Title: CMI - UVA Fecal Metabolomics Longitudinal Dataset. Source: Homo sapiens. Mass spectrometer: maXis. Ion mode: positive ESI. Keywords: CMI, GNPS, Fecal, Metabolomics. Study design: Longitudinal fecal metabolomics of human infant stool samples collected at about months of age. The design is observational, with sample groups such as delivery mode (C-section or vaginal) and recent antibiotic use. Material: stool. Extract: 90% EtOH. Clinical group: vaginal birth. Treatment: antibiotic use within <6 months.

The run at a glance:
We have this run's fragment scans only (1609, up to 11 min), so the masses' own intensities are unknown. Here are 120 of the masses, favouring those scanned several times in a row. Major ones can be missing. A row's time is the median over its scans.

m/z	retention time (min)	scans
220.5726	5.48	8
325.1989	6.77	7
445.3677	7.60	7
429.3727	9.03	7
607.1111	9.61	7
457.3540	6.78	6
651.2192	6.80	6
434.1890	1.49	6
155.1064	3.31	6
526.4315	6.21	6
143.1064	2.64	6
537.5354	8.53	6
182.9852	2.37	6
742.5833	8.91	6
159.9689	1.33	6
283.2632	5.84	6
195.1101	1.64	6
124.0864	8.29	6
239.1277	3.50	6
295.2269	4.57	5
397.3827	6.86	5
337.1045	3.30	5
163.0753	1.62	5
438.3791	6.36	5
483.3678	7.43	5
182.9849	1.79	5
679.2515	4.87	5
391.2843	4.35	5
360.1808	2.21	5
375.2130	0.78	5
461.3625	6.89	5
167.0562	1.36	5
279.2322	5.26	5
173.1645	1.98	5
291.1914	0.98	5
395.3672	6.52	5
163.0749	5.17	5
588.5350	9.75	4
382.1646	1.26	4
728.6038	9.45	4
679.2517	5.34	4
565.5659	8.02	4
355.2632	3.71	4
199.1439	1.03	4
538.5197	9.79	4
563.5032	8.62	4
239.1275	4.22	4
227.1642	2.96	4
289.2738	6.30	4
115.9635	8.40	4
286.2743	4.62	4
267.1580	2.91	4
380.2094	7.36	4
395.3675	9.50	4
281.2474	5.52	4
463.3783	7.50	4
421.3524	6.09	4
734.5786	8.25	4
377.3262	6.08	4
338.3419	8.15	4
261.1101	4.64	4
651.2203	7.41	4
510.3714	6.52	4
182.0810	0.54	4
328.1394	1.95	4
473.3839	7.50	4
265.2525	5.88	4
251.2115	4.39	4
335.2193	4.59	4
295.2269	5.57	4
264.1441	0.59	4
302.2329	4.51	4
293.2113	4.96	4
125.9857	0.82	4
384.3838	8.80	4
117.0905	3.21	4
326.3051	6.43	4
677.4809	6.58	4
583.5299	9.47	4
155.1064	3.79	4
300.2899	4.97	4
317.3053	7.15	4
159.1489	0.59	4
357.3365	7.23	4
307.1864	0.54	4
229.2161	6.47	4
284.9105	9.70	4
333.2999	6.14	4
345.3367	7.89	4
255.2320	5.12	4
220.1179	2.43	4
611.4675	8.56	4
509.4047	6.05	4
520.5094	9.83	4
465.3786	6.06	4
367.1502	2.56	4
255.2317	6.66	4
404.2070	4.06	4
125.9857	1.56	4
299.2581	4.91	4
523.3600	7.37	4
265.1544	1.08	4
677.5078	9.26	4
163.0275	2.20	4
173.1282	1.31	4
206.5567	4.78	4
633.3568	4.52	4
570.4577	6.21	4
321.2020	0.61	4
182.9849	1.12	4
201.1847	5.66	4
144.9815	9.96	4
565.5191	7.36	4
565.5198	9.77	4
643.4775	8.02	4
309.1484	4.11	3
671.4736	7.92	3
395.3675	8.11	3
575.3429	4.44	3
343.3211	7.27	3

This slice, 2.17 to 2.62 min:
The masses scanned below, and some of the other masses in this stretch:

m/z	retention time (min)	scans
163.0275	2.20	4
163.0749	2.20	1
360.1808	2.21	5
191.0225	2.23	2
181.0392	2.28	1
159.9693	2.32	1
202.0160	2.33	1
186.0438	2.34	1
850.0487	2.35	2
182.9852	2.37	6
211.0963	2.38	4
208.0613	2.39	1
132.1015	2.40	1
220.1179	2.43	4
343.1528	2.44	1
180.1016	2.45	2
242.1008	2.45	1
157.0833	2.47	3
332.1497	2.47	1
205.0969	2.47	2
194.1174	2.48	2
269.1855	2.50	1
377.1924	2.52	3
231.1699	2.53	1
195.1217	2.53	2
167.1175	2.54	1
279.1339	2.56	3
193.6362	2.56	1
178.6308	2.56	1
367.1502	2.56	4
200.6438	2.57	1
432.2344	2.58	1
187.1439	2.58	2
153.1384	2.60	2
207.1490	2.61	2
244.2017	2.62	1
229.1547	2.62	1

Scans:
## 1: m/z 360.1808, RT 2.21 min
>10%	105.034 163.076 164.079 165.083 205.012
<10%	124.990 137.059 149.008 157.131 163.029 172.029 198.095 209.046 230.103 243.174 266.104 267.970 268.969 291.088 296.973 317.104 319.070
The ion is C20H26NO5+.
Assigned peaks:
105.034: C7H5O+
137.059: C8H9O2+
163.076: C10H11O2+
243.174: C17H23O+

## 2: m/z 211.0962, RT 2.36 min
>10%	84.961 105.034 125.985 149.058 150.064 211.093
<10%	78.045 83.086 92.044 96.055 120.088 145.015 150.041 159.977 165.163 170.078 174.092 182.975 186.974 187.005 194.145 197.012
The ion is C11H15O4+. A better scan would help confirm this.

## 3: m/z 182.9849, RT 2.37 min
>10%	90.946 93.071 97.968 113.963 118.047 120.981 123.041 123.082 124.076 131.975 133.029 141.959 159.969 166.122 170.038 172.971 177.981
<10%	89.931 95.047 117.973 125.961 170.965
Likely inorganic or metal-containing ion. A better scan would help confirm this.

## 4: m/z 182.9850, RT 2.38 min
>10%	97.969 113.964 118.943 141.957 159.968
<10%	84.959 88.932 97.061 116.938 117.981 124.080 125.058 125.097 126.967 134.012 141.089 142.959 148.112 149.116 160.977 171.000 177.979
Likely inorganic or metal-containing ion.

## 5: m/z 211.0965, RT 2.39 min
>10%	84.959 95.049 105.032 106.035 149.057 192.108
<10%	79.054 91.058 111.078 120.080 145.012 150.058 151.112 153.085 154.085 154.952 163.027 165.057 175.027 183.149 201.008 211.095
The ion is C11H15O4+. A better scan would help confirm this. Some main peaks are unassigned, so the spectrum may be mixed.

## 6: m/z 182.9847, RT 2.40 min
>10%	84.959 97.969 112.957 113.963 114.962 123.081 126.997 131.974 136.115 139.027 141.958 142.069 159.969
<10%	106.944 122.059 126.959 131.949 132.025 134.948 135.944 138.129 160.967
Likely inorganic or metal-containing ion.

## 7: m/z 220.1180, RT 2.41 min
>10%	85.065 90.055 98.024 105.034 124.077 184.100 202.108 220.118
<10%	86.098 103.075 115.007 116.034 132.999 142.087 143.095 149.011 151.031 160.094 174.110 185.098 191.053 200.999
Likely pantothenic acid, CC(C)(CO)C(O)C(=O)NCCC(=O)O (C9H17NO5, [M+H]+). Class: Organooxygen compounds. A better scan would help confirm this.
Assigned peaks:
85.065: C5H9O+
90.055: C3H8NO2+
98.024: C4H4NO2+
103.075: C5H11O2+ (*C(O)C(C)(C)CO)
105.034: C7H5O+
116.034: C4H6NO3+ (*C(=O)NCCC(=O)O)
220.118: precursor
Candidates for C9H17NO5 [M+H]+, with the chance of each:
pantothenic acid, CC(C)(CO)C(O)C(=O)NCCC(=O)O 0.87
something else 0.13

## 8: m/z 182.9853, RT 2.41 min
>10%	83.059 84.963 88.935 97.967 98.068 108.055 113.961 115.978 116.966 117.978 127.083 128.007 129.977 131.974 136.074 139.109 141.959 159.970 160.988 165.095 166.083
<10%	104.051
Likely inorganic or metal-containing ion.

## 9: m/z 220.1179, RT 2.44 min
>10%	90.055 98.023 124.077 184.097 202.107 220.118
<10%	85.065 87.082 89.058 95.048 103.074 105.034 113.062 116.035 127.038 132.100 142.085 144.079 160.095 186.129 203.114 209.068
Likely pantothenic acid, CC(C)(CO)C(O)C(=O)NCCC(=O)O (C9H17NO5, [M+H]+).
Assigned peaks:
85.065: C5H9O+
90.055: C3H8NO2+
98.023: C4H4NO2+
103.074: C5H11O2+ (*C(O)C(C)(C)CO)
116.035: C4H6NO3+ (*C(=O)NCCC(=O)O)
142.085: C7H12NO2+ (C2H6O3 lost)
202.107: C9H16NO4+ (H2O lost)
220.118: precursor
Candidates for C9H17NO5 [M+H]+, with the chance of each:
pantothenic acid, CC(C)(CO)C(O)C(=O)NCCC(=O)O 0.82
something else 0.18

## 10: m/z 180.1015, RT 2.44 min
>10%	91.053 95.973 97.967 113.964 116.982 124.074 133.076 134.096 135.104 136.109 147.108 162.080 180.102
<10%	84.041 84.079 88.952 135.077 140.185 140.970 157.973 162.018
C10H14NO2+; most likely C10H13NO2 as [M+H]+. No structure assigned.
Assigned peaks:
91.053: C7H7+ (C3H7NO2 lost)
134.096: C9H12N+ (CH2O2 lost)
135.104: C9H13N+•
180.102: precursor

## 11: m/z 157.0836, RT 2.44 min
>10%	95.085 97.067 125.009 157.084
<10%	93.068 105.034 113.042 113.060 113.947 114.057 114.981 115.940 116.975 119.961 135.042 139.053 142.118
Tentative composition C6H14NaO3+. A better scan would help confirm this.

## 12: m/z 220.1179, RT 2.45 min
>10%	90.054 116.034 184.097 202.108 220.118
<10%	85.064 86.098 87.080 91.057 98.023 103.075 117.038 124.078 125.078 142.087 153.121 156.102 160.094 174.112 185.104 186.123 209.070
Level 2: pantothenic acid | C9H17NO5 | [M+H]+ | CC(C)(CO)C(O)C(=O)NCCC(=O)O A positional isomer or stereoisomer could give the same spectrum. (Organooxygen compounds).
Assigned peaks:
85.064: C5H9O+
87.080: C5H11O+
90.054: C3H8NO2+
98.023: C4H4NO2+
103.075: C5H11O2+ (*C(O)C(C)(C)CO)
116.034: C4H6NO3+ (*C(=O)NCCC(=O)O)
142.087: C7H12NO2+ (C2H6O3 lost)
156.102: C8H14NO2+ (CH2O2 + H2O lost)
174.112: C8H16NO3+ (CH2O2 lost)
184.097: C9H14NO3+ (2 H2O lost)
202.108: C9H16NO4+ (H2O lost)
220.118: precursor

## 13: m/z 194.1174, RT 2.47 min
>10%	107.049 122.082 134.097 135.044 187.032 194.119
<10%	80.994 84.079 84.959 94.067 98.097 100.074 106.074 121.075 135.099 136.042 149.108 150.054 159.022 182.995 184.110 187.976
Neutral losses: C3H9N to 135.044, C2H4O2 to 134.097. Small ions: 134.097 C9H12N+, 107.049 C7H7O+, 98.097 C6H12N+. Formula candidates: C11H16NO2+ 0.27.

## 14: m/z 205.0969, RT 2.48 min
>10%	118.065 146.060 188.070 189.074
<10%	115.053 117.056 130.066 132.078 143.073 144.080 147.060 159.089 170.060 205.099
Neutral formula C11H12N2O2 ([M+H]+); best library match Tryptophan, SMILES O=C(O)C(N)Cc1c[nH]c2ccccc12. Ambiguous: O=C(O)CNCc1c[nH]c2ccccc12 fits too. Compound class: Indoles and derivatives.
Assigned peaks:
118.065: C8H8N+ (C3H5NO2 lost)
130.066: C9H8N+ (C2H5NO2 lost)
144.080: C10H10N+ (CH3NO2 lost)
146.060: C9H8NO+ (C2H5NO lost)
170.060: C11H8NO+ (H2O + NH3 lost)
188.070: C11H10NO2+ (NH3 lost)

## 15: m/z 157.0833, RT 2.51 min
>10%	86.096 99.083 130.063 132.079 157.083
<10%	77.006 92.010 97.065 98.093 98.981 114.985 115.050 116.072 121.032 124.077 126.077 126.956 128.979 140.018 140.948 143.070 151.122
Small ions: 115.050 C4H7N2O2+.

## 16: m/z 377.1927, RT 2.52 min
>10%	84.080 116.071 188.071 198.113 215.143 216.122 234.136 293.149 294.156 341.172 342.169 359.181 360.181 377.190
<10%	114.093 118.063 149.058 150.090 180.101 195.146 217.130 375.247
C16H29N2O8+; most likely C16H28N2O8 as [M+H]+. No structure assigned. Class: Carboxylic acids and derivatives.
Assigned peaks:
84.080: C5H10N+
116.071: C5H10NO2+
149.058: C9H9O2+
150.090: C9H12NO+
180.101: C10H14NO2+
188.071: C11H10NO2+
215.143: C15H19O+
216.122: C10H18NO4+
234.136: C13H18N2O2+•
293.149: C15H21N2O4+
294.156: C15H22N2O4+•
359.181: C16H27N2O7+ (H2O lost)
377.190: precursor
Candidates for C16H28N2O8 [M+H]+, with the chance of each:
CC(C)C(NCC(=O)C(O)C(O)C(O)CO)C(=O)N1CCCC1C(=O)O (in silico) 0.14
something else 0.86

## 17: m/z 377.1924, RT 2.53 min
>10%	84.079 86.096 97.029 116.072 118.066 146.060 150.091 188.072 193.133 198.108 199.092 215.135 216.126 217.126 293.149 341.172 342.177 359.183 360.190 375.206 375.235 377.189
Tentative composition C16H29N2O8+. A better scan would help confirm this.

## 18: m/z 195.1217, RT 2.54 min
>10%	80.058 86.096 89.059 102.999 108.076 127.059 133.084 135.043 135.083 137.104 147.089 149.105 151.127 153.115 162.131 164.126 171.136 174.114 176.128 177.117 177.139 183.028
Neutral losses: C5H8 to 127.059. Small ions: 89.059 C4H9O2+, 86.096 C5H12N+. Possible markers: 89.059 (polyethylene glycol unit), 86.096 (leucine or isoleucine immonium).

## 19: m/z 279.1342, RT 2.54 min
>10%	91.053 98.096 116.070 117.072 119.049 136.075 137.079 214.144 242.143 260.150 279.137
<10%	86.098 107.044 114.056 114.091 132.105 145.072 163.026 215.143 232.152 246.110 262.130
[M+H]+ of C14H18N2O4; probably tyrosyl-proline, NC(Cc1ccc(O)cc1)C(=O)N1CCCC1C(=O)O or a near isomer. Class: Carboxylic acids and derivatives.
Assigned peaks:
91.053: C7H7+
98.096: C6H12N+
107.044: C2H7N2O3+
114.091: C6H12NO+
116.070: C5H10NO2+
119.049: C8H7O+
136.075: C8H10NO+
Candidates for C14H18N2O4 [M+H]+, with the chance of each:
tyrosyl-proline, NC(Cc1ccc(O)cc1)C(=O)N1CCCC1C(=O)O 0.33
something else 0.67

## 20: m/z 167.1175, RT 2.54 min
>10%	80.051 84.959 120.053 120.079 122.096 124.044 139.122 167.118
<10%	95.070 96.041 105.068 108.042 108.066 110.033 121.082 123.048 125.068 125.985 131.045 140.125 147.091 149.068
Tentative composition C9H15N2O+. This spectrum alone may not be enough to confirm it.

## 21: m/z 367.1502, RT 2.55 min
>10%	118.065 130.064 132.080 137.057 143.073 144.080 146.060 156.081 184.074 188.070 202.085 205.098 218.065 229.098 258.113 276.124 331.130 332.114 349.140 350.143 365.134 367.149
The ion is C17H23N2O7+.

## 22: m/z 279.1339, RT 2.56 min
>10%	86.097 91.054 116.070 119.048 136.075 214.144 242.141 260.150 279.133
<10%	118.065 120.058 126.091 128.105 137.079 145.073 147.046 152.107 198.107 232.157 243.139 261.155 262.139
[M+H]+ of C14H18N2O4; probably tyrosyl-proline, NC(Cc1ccc(O)cc1)C(=O)N1CCCC1C(=O)O or a near isomer. Class: Carboxylic acids and derivatives.
Assigned peaks:
86.097: C5H12N+
91.054: C7H7+
116.070: C5H10NO2+
118.065: C8H8N+
119.048: C8H7O+
126.091: C7H12NO+
136.075: C8H10NO+
152.107: C9H14NO+
279.133: precursor
Candidates for C14H18N2O4 [M+H]+, with the chance of each:
tyrosyl-proline, NC(Cc1ccc(O)cc1)C(=O)N1CCCC1C(=O)O 0.43
something else 0.57

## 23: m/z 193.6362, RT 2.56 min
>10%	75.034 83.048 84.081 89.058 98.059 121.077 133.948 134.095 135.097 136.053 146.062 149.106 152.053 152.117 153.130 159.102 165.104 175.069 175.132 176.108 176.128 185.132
Unknown.

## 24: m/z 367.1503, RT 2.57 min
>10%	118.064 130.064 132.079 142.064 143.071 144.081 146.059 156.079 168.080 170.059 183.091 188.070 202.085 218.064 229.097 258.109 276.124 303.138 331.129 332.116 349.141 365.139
The ion is C17H23N2O7+. A better scan would help confirm this.
Assigned peaks:
118.064: C8H8N+
142.064: C10H8N+
144.081: C10H10N+
146.059: C9H8NO+
168.080: C12H10N+
170.059: C11H8NO+
183.091: C12H11N2+
188.070: C11H10NO2+
202.085: C12H12NO2+
229.097: C13H13N2O2+
258.109: C12H18O6+•

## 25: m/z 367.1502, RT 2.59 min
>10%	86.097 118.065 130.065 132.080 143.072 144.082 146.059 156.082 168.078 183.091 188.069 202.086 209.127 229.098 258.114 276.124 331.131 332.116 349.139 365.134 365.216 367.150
[M+H]+ of C17H22N2O7; best candidate, uncertain: 1-beta-D-Glucopyranosyl-L-tryptophan, NC(Cc1cn(C2OC(CO)C(O)C(O)C2O)c2ccccc12)C(=O)O.

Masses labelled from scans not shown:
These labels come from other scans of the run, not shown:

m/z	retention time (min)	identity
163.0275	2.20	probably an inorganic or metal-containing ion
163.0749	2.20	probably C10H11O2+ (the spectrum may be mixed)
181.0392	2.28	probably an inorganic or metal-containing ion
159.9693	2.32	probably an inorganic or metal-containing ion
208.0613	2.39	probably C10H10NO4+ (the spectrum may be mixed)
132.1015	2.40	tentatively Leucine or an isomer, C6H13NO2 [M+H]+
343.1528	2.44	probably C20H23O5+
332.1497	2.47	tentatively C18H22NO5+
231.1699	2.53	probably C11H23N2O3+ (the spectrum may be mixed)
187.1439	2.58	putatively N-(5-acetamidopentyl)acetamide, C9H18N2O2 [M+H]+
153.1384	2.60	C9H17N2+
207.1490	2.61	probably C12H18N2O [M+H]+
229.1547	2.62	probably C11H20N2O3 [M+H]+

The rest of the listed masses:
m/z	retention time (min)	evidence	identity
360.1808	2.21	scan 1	C20H26NO5+
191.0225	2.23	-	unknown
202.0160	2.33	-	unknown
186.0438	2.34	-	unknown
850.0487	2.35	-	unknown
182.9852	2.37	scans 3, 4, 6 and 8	probably an inorganic or metal-containing ion
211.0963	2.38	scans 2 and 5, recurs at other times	probably C11H15O4+ (perhaps background, or a peak's tail)
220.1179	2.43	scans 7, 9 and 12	likely pantothenic acid, C9H17NO5 [M+H]+
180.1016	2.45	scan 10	probably C10H13NO2 [M+H]+
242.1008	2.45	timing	probably [M+Na]+ of the molecule that gives 220.1179 (likely pantothenic acid)
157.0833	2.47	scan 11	tentatively C6H14NaO3+
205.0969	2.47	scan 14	putatively Tryptophan or an isomer, C11H12N2O2 [M+H]+
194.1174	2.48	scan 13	unknown
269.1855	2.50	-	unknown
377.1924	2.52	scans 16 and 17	probably C16H28N2O8 [M+H]+
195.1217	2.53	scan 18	unknown
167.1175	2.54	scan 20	tentatively C9H15N2O+
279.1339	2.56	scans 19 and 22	likely tyrosyl-proline or an isomer, C14H18N2O4 [M+H]+
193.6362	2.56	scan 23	unknown
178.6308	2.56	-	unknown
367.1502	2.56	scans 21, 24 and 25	tentatively 1-beta-D-Glucopyranosyl-L-tryptophan, C17H22N2O7 [M+H]+
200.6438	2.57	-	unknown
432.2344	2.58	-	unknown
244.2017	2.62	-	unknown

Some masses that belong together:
- At 2.43 min, 2 masses probably come from one molecule, likely pantothenic acid (C9H17NO5): 220.1179 [M+H]+ and 242.1008 [M+Na]+.